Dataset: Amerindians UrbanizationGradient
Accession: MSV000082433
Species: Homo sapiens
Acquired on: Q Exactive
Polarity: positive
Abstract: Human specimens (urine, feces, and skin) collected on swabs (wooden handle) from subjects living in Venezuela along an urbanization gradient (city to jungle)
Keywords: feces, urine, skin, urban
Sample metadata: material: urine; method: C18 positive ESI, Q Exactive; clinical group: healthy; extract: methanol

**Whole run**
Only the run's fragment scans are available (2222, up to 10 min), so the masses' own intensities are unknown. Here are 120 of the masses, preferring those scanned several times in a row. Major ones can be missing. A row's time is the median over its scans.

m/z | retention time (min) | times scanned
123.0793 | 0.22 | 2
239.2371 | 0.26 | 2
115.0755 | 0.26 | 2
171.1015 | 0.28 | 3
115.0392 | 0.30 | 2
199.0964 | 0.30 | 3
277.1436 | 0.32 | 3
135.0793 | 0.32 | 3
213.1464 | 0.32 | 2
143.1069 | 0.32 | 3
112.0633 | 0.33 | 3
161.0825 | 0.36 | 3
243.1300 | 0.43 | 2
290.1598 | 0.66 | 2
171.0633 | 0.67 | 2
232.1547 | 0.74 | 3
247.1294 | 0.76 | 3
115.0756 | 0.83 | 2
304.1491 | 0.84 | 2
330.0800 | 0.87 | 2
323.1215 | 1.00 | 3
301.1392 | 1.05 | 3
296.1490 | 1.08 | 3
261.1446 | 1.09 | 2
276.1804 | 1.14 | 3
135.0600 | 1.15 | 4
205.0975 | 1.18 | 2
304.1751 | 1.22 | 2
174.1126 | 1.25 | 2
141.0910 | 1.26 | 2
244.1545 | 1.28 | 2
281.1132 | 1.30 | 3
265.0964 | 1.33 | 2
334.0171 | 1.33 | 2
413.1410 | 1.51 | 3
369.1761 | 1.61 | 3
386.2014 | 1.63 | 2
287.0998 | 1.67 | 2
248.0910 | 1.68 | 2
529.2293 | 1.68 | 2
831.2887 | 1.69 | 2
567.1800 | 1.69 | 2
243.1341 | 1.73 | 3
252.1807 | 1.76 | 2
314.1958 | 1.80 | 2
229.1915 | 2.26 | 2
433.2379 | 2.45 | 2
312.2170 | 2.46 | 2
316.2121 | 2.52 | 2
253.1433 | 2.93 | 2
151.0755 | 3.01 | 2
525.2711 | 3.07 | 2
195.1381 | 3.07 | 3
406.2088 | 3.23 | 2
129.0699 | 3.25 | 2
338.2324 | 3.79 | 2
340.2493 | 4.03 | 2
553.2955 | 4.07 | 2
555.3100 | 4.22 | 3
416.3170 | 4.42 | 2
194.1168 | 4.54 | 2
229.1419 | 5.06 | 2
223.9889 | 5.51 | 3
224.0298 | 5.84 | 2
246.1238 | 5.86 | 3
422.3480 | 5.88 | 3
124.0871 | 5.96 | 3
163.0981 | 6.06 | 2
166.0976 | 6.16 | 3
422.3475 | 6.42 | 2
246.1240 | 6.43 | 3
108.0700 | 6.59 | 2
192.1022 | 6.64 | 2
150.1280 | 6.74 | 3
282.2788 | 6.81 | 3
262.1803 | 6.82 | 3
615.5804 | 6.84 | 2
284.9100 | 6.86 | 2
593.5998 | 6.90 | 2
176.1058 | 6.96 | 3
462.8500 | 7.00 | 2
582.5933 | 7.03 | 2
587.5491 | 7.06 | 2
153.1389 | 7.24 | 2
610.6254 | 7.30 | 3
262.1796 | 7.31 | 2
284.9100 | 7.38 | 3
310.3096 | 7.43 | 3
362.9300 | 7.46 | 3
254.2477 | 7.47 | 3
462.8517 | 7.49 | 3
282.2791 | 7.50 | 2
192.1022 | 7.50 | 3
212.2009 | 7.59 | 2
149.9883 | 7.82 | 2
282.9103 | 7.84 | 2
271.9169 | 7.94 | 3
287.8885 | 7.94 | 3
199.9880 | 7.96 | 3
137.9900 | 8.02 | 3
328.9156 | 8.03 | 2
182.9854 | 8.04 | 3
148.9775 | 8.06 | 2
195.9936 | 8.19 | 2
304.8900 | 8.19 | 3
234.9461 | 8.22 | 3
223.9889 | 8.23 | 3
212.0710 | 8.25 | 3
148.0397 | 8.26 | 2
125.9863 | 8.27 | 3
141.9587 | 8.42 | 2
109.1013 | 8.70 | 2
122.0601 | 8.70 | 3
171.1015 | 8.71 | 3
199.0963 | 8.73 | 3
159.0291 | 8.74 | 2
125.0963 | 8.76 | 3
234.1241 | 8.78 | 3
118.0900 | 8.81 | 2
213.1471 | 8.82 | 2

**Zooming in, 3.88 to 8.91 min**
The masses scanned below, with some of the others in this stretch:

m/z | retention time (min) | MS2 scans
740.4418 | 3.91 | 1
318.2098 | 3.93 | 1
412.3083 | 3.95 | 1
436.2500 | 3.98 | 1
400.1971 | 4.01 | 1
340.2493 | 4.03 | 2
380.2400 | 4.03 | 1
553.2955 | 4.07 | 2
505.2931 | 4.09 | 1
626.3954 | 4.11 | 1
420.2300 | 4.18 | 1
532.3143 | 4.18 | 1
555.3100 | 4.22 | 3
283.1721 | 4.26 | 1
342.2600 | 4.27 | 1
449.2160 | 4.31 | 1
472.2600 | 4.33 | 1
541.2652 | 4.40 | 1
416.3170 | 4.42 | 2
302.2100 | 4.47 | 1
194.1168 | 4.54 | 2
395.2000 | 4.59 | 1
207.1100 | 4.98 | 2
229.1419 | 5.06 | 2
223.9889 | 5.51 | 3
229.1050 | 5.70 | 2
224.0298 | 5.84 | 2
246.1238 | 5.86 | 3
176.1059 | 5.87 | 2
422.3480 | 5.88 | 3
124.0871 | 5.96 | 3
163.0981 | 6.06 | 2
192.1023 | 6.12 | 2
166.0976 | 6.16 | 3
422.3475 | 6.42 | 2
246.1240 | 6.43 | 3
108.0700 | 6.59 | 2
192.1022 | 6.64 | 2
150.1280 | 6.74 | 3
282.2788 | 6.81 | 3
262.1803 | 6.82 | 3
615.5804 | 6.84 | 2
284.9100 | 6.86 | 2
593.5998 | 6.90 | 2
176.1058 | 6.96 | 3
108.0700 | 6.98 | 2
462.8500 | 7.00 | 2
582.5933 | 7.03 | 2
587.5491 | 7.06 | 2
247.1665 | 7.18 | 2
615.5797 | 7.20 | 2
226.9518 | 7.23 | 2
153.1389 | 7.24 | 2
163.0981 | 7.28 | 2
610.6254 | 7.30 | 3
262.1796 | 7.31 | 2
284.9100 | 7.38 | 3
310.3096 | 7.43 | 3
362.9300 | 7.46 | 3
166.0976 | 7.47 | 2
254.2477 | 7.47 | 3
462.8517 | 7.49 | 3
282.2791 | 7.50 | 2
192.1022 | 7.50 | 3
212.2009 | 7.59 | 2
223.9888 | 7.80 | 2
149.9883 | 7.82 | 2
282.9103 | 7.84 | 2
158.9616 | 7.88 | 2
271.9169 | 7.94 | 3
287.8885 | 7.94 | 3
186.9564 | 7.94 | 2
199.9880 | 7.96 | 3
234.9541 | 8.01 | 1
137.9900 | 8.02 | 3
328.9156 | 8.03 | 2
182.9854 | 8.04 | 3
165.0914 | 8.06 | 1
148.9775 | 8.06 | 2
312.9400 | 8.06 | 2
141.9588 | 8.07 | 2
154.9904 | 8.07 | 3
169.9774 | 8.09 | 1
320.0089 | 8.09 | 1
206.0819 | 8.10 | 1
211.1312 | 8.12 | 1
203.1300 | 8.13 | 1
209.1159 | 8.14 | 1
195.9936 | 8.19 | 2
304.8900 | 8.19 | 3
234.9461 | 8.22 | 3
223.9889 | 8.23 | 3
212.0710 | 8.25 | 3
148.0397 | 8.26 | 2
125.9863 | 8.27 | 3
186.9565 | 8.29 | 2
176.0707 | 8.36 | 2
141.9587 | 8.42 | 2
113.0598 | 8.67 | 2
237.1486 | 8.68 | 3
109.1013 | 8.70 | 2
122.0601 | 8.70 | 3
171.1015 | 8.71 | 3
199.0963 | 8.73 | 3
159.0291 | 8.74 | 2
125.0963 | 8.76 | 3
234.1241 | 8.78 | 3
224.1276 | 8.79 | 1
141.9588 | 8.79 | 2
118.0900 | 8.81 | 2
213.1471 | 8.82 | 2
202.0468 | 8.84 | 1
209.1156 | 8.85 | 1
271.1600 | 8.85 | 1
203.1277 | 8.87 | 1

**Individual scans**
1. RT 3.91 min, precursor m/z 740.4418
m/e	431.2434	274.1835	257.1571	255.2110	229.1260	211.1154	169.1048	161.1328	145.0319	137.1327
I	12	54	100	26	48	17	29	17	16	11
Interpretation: Small ions: 161.1328 C12H17+, 137.1327 C10H17+.

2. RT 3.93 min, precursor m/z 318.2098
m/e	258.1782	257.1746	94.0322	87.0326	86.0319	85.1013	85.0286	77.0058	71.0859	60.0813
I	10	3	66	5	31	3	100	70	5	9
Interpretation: The ion is C16H32NO3S+. This scan alone may not settle the call. Estimated probability 0.94.
Annotated peaks:
m/z 94.0322 C2H8NOS+
m/z 85.0286 C4H5O2+
m/z 77.0058 C2H5OS+
m/z 71.0859 C5H11+
m/z 60.0813 C3H10N+

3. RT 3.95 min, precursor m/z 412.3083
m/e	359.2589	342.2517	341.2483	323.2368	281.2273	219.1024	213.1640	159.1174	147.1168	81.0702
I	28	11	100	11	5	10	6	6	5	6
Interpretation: Likely Norcholic acid, CC(CC(=O)O)C1CCC2C3C(O)CC4CC(O)CCC4(C)C3CC(O)C12C or a close isomer (C23H38O5, [M+NH4]+). Estimated probability 0.75. Class: Steroids and steroid derivatives. This scan alone may not settle the call.
Annotated peaks:
m/z 359.2589 C23H35O3+
m/z 341.2483 C23H33O2+
m/z 323.2368 C23H31O+
m/z 281.2273 C21H29+
m/z 219.1024 C13H15O3+
m/z 213.1640 C16H21+
m/z 159.1174 C12H15+
m/z 147.1168 C11H15+
m/z 81.0702 C6H9+
Ranked candidates for C23H38O5 [M+NH4]+:
Norcholic acid, CC(CC(=O)O)C1CCC2C3C(O)CC4CC(O)CCC4(C)C3CC(O)C12C, p=0.43
CC(CCC(=O)O)C1CCC2C1C(O)CC1C2C(O)CC2CC(O)CCC21C, p=0.07
CC(CCC(=O)O)C1CCC2C3C(O)CC4CC(O)CCC4C3CC(O)C12C, p=0.04
Noravicholic acid, CC(CC(=O)O)C1C(O)CC2C3C(O)CC4CC(O)CCC4(C)C3CCC21C, p=0.04
CC(CCC(=O)O)C1C(O)CC2C1CCC1C2C(O)CC2CC(O)CCC21C, p=0.03
other, p=0.39

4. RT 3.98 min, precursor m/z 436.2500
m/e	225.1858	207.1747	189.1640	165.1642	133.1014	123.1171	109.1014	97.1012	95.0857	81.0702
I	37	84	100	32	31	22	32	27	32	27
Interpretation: Ranked ion formulas (unconfirmed): C27H34NO4+ 0.33. Small ions: 165.1642 C12H21+, 133.1014 C10H13+, 123.1171 C9H15+, 109.1014 C8H13+, 97.1012 C7H13+, 95.0857 C7H11+, 81.0702 C6H9+.

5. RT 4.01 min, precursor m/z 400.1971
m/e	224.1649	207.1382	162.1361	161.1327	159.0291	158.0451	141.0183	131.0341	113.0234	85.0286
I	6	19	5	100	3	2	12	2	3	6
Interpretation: Likely CC(C)Cc1ccc(C(C)C(=O)OC2OC(C(=O)O)C(O)C(O)C2O)cc1 or a close isomer (C19H26O8, [M+NH4]+). Estimated probability 0.71.
Annotated peaks:
m/z 224.1649 C13H22NO2+
m/z 207.1382 C13H19O2+
m/z 161.1327 C12H17+
m/z 141.0183 C6H5O4+
m/z 85.0286 C4H5O2+

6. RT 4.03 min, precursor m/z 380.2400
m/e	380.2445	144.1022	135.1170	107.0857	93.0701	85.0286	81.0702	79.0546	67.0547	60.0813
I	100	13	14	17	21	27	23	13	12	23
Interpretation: Small ions: 144.1022 C7H14NO2+, 135.1170 C10H15+, 107.0857 C8H11+, 93.0701 C7H9+, 85.0286 C4H5O2+, 81.0702 C6H9+, 79.0546 C6H7+, 67.0547 C5H7+, 60.0813 C3H10N+. Often a marker: 85.0286 (the acylcarnitine marker); isomers are possible.

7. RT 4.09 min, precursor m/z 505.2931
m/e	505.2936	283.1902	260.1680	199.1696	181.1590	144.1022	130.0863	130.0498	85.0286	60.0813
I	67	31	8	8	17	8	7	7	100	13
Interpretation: Ranked ion formulas (unconfirmed): C27H41N2O7+ 0.08. Small ions: 144.1022 C7H14NO2+, 130.0498 C5H8NO3+, 85.0286 C4H5O2+, 60.0813 C3H10N+. Often a marker: 85.0286 (the acylcarnitine marker); isomers are possible.

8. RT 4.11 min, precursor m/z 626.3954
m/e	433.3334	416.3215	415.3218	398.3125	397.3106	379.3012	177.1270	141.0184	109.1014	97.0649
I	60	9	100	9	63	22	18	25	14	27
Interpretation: Ranked ion formulas (unconfirmed): C39H52N3O4+ 0.16. Small ions: 109.1014 C8H13+, 97.0649 C6H9O+.

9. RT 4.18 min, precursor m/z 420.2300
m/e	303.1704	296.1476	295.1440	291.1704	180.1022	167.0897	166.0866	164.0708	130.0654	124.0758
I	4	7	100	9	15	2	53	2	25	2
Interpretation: Ion formula probably C25H30N3O3+. Estimated probability 0.61.
Annotated peaks:
m/z 303.1704 C17H23N2O3+
m/z 295.1440 C18H19N2O2+
m/z 291.1704 C16H23N2O3+
m/z 180.1022 C10H14NO2+
m/z 166.0866 C9H12NO2+
m/z 130.0654 C9H8N+

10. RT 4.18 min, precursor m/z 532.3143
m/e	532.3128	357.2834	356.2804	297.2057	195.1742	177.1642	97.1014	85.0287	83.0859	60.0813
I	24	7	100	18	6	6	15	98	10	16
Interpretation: Ion formula probably C26H46NO10+. Estimated probability 0.74.
Annotated peaks:
m/z 532.3128 C26H46NO10+ precursor
m/z 356.2804 C20H38NO4+
m/z 297.2057 C17H29O4+
m/z 195.1742 C13H23O+
m/z 177.1642 C13H21+
m/z 97.1014 C7H13+
m/z 85.0287 C4H5O2+
m/z 83.0859 C6H11+
m/z 60.0813 C3H10N+

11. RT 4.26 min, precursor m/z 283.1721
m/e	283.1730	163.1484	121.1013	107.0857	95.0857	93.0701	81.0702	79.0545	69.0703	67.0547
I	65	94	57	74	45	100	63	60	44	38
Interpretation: Ranked ion formulas (unconfirmed): C16H27O2S+ 0.64. If C16H27O2S+: fragment formulas: 163.1484 C12H19+, 121.1013 C9H13+, 107.0857 C8H11+, 95.0857 C7H11+, 93.0701 C7H9+, 81.0702 C6H9+, 79.0545 C6H7+, 69.0703 C5H9+, 67.0547 C5H7+.

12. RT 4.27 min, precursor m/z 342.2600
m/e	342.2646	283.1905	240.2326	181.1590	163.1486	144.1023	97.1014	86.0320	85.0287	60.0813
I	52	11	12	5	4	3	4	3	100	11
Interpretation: Small ions: 85.0287 C4H5O2+, 60.0813 C3H10N+. Often a marker: 85.0287 (the acylcarnitine marker); isomers are possible.

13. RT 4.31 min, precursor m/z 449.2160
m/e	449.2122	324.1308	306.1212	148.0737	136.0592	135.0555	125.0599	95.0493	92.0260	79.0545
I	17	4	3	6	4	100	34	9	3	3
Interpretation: Ion formula probably C23H30N4NaO4+. Another ion of the same compound would help confirm this. Estimated probability 0.72.
Annotated peaks:
m/z 449.2122 C23H30N4NaO4+ precursor
m/z 324.1308 C16H19N3NaO3+
m/z 148.0737 C7H11NNaO+
m/z 135.0555 C7H7N2O+
m/z 125.0599 C7H9O2+
m/z 95.0493 C6H7O+

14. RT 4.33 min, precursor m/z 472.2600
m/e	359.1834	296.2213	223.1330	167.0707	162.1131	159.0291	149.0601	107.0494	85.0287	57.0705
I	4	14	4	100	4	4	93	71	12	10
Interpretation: Small ions: 107.0494 C7H7O+, 85.0287 C4H5O2+, 57.0705 C4H9+.

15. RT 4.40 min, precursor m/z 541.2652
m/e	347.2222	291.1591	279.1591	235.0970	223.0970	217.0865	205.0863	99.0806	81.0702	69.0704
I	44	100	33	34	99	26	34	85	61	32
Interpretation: Ion formula probably C27H41O11+. Estimated probability 0.74.
Annotated peaks:
m/z 347.2222 C21H31O4+
m/z 291.1591 C17H23O4+
m/z 279.1591 C16H23O4+
m/z 235.0970 C13H15O4+
m/z 223.0970 C12H15O4+
m/z 217.0865 C13H13O3+
m/z 205.0863 C12H13O3+
m/z 99.0806 C6H11O+
m/z 81.0702 C6H9+
m/z 69.0704 C5H9+

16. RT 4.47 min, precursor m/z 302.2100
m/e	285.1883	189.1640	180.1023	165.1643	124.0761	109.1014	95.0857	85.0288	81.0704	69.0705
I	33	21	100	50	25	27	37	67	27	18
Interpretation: Small ions: 165.1643 C12H21+, 124.0761 C7H10NO+, 109.1014 C8H13+, 95.0857 C7H11+, 85.0288 C4H5O2+, 81.0704 C6H9+, 69.0705 C5H9+.

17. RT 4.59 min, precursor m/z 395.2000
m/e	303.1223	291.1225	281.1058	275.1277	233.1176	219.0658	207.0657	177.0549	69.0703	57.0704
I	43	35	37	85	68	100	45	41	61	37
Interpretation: Ranked ion formulas (unconfirmed): C20H31N2O4S+ 0.10. Small ions: 69.0703 C5H9+, 57.0704 C4H9+.

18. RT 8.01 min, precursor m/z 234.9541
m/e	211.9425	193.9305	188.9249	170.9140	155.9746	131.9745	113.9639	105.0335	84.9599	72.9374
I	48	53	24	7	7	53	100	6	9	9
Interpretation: Reads as inorganic or metal-containing ion. Estimated probability 0.80.

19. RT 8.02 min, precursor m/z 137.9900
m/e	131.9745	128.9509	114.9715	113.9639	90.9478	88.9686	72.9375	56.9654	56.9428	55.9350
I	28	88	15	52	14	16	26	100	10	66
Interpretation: Reads as inorganic or metal-containing ion. Estimated probability 0.80.

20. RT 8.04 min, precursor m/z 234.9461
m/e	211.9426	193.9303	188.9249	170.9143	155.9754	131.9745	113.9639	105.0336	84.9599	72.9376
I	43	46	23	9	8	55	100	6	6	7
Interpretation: Probably not a sample metabolite as such: iron adduct ion, FeC4H7N2O4S+. Estimated probability 0.60.

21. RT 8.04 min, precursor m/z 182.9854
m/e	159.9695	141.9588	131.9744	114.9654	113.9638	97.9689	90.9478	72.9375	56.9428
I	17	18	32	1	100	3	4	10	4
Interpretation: Reads as inorganic or metal-containing ion. Estimated probability 0.80.

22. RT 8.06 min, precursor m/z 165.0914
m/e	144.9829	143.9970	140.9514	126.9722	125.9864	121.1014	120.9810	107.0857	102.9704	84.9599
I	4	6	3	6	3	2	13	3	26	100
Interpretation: Ion formula probably C10H13O2+. The call may need more than this one scan. Much of the strong signal is not assigned to this ion.

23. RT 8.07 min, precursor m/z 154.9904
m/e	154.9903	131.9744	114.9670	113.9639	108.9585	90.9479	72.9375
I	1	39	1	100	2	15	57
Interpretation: Reads as inorganic or metal-containing ion. Estimated probability 0.80.

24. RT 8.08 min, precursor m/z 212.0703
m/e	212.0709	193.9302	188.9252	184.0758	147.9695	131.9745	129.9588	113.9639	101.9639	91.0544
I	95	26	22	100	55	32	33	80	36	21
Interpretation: Losses from the precursor: CO to 184.0758. Small ions: 91.0544 C7H7+. Often a marker: 91.0544 (benzyl or tropylium); isomers are possible.

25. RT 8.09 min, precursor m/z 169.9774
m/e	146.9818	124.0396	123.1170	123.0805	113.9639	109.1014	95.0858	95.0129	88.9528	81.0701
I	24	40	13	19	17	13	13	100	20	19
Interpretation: Reads as inorganic or metal-containing ion. This scan alone may not settle the call. Estimated probability 0.78.

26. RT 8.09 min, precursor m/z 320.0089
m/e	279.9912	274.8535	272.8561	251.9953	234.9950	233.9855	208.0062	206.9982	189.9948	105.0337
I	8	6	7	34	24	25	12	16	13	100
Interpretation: Ranked ion formulas (unconfirmed): C12H12Cl2NO5+ 0.23.

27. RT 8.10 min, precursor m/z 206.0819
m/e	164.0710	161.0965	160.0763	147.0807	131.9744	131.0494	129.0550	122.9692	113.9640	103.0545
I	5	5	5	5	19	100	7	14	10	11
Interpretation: The ion is C11H12NO3+. Estimated probability 0.99.
Annotated peaks:
m/z 164.0710 C9H10NO2+
m/z 160.0763 C10H10NO+
m/z 147.0807 C10H11O+
m/z 131.0494 C9H7O+
m/z 129.0550 C6H9O3+
m/z 103.0545 C8H7+

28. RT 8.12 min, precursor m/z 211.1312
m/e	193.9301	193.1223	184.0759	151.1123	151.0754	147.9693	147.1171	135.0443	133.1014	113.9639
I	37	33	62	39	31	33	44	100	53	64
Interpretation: Small ions: 147.1171 C11H15+, 133.1014 C10H13+.

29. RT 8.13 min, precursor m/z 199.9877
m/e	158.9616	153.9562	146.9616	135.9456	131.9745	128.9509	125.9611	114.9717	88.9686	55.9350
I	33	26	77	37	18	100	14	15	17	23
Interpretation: Reads as inorganic or metal-containing ion. Estimated probability 0.80.

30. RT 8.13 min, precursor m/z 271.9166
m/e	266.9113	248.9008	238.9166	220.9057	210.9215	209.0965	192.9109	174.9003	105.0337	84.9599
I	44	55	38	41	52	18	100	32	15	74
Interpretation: Reads as inorganic or metal-containing ion. Estimated probability 0.80.

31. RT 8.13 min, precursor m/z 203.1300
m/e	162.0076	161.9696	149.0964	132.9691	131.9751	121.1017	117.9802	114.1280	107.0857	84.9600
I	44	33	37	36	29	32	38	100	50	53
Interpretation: Small ions: 149.0964 C10H13O+, 114.1280 C7H16N+.

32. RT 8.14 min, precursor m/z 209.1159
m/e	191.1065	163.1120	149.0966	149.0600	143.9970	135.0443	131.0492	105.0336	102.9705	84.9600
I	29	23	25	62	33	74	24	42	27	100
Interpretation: Losses from the precursor: H2O to 191.1065. Small ions: 163.1120 C11H15O+, 149.0966 C10H13O+.

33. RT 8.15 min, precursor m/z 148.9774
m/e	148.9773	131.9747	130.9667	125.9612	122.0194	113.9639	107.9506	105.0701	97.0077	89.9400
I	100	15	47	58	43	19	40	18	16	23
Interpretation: Probably not a sample metabolite as such: iron adduct ion, FeC3H6N2Na+. Estimated probability 0.97.

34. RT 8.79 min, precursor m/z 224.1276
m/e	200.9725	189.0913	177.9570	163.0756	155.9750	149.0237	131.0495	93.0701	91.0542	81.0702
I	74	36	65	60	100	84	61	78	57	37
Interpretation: Ion formula probably C12H18NO3+. Estimated probability 0.71.
Annotated peaks:
m/z 189.0913 C12H13O2+
m/z 163.0756 C10H11O2+
m/z 131.0495 C9H7O+
m/z 93.0701 C7H9+
m/z 91.0542 C7H7+
m/z 81.0702 C6H9+

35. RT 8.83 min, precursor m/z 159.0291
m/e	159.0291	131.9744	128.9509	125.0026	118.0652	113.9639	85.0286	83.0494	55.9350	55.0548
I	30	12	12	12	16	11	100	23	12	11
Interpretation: Ion formula probably C6H7O5+. May be an in-source fragment. Estimated probability 0.88.
Annotated peaks:
m/z 159.0291 C6H7O5+ precursor
m/z 85.0286 C4H5O2+

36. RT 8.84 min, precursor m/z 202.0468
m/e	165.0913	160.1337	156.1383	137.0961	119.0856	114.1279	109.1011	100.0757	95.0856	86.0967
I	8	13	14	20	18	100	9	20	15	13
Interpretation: Unassigned.

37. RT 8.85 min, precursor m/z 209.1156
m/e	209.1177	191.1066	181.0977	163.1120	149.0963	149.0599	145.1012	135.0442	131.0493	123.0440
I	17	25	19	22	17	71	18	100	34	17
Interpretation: Small ions: 163.1120 C11H15O+, 149.0963 C10H13O+, 145.1012 C11H13+.

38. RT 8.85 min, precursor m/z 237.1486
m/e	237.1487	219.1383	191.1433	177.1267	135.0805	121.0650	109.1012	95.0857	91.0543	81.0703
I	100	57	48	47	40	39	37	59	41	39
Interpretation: Losses from the precursor: H2O to 219.1383, CH2O2 to 191.1433, C2H4O2 to 177.1267. Small ions: 121.0650 C8H9O+, 109.1012 C8H13+, 95.0857 C7H11+, 91.0543 C7H7+, 81.0703 C6H9+. Often a marker: 91.0543 (benzyl or tropylium); isomers are possible.

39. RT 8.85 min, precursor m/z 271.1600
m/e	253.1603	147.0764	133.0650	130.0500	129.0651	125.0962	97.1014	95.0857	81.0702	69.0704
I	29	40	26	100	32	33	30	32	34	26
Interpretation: Small ions: 69.0704 C5H9+.

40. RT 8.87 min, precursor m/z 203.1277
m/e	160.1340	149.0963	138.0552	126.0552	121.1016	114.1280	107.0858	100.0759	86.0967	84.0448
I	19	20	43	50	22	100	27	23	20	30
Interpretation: Losses from the precursor: 3 H2O to 149.0963. Small ions: 86.0967 C5H12N+. Often a marker: 86.0967 (leucine or isoleucine immonium); isomers are possible.

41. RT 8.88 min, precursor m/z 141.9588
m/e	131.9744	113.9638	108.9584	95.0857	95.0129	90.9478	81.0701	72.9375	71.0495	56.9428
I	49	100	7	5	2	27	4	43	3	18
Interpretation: Reads as inorganic or metal-containing ion. Estimated probability 0.80.

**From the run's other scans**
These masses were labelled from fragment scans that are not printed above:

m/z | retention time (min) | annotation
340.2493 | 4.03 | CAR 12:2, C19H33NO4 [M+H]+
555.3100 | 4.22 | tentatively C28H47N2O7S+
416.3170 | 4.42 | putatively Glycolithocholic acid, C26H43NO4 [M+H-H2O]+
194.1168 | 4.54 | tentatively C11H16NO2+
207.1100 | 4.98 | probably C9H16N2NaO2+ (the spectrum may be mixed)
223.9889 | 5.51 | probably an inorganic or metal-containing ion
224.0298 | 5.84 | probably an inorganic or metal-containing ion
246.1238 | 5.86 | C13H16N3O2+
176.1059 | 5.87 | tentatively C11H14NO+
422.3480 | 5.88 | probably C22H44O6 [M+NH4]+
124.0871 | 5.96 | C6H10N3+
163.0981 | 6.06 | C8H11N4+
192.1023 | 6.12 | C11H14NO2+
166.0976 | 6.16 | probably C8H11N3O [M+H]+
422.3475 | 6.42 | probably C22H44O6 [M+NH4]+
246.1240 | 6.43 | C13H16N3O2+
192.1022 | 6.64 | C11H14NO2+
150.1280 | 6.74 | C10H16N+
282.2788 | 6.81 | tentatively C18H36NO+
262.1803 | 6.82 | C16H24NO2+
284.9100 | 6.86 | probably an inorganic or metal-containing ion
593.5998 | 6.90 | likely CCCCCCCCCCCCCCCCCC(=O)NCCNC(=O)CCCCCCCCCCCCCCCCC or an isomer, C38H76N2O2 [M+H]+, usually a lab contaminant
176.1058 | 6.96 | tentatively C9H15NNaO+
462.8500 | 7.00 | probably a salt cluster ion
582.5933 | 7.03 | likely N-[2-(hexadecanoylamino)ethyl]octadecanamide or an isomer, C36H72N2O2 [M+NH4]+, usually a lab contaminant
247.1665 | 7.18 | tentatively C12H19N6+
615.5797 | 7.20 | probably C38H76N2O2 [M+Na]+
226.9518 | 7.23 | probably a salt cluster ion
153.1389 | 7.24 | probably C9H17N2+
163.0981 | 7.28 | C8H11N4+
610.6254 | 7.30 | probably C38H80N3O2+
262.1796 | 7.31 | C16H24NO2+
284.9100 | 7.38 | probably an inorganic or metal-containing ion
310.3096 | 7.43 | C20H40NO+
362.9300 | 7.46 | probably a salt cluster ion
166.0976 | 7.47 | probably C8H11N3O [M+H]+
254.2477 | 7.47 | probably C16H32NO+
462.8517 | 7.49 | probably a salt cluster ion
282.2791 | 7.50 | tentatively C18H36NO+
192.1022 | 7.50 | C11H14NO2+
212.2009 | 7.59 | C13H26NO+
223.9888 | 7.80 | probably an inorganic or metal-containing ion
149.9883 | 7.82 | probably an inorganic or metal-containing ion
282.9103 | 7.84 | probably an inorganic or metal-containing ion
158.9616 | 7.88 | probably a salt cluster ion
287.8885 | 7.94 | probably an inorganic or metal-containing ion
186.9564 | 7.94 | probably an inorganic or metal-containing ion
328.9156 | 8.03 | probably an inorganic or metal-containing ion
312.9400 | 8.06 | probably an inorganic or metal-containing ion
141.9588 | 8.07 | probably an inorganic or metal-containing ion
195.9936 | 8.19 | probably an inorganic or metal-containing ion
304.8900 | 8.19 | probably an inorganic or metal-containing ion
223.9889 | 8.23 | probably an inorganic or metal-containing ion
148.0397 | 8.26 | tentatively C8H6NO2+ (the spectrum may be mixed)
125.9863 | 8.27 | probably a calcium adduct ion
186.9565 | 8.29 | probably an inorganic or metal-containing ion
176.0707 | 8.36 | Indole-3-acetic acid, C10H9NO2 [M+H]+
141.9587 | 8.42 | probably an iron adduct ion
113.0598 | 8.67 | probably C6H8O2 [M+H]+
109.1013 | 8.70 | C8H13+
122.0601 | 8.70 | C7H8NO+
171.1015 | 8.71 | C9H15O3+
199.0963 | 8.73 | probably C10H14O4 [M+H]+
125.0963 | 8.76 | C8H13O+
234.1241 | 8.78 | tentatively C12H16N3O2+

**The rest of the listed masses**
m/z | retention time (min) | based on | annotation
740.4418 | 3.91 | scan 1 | unknown
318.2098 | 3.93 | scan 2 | probably C16H32NO3S+
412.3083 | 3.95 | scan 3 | likely Norcholic acid or an isomer, C23H38O5 [M+NH4]+
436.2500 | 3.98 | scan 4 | unknown
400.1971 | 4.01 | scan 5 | likely CC(C)Cc1ccc(C(C)C(=O)OC2OC(C(=O)O)C(O)C(O)C2O)cc1 or an isomer, C19H26O8 [M+NH4]+
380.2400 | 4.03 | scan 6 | unknown
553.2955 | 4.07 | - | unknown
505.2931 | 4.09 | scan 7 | unknown
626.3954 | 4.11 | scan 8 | unknown
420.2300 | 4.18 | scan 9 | tentatively C25H30N3O3+
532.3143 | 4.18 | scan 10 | tentatively C26H46NO10+
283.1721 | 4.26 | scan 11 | unknown
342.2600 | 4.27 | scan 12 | unknown
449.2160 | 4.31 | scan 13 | tentatively C23H30N4NaO4+
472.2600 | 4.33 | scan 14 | unknown
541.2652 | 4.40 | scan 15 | tentatively C27H41O11+
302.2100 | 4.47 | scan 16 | unknown
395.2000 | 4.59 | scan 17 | unknown
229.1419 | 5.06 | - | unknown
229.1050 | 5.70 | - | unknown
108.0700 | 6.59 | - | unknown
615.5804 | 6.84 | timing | probably [M+Na]+ of the molecule that gives 593.5998 (C38H76N2O2), usually a lab contaminant
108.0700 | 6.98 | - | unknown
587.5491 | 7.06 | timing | probably [M+Na]+ of the molecule that gives 582.5933 (likely N-[2-(hexadecanoylamino)ethyl]octadecanamide or an isomer), usually a lab contaminant
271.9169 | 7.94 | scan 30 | probably an inorganic or metal-containing ion
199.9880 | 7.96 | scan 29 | probably an inorganic or metal-containing ion
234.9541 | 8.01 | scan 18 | probably an inorganic or metal-containing ion
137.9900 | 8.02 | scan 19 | probably an inorganic or metal-containing ion
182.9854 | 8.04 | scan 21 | probably an inorganic or metal-containing ion
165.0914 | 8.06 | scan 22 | tentatively C10H13O2+ (the spectrum may be mixed)
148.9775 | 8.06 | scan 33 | probably an iron adduct ion
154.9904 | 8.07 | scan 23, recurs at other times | probably an inorganic or metal-containing ion (perhaps background, or a peak's tail)
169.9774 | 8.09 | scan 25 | probably an inorganic or metal-containing ion
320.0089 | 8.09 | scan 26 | unknown
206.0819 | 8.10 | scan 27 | C11H12NO3+
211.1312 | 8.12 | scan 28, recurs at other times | unknown (perhaps background, or a peak's tail)
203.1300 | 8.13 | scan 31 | unknown
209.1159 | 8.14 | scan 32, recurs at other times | unknown (perhaps background, or a peak's tail)
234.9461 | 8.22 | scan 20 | probably an iron adduct ion
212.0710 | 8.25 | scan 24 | unknown
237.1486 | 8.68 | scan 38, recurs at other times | unknown (perhaps background, or a peak's tail)
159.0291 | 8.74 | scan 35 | tentatively C6H7O5+
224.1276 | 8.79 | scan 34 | tentatively C12H18NO3+
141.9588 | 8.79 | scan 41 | probably an inorganic or metal-containing ion
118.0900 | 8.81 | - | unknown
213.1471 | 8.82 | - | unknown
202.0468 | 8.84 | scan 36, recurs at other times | unknown (perhaps background, or a peak's tail)
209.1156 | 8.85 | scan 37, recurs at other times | unknown (perhaps background, or a peak's tail)
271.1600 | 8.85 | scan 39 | unknown
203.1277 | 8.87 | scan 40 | unknown

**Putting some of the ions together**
- At 6.90 min, 2 masses probably come from one molecule, likely CCCCCCCCCCCCCCCCCC(=O)NCCNC(=O)CCCCCCCCCCCCCCCCC or an isomer (C38H76N2O2), usually a lab contaminant: 593.5998 [M+H]+ and 615.5804 [M+Na]+.
- At 7.03 min, 2 masses probably come from one molecule, likely N-[2-(hexadecanoylamino)ethyl]octadecanamide or an isomer (C36H72N2O2), usually a lab contaminant: 582.5933 [M+NH4]+ and 587.5491 [M+Na]+.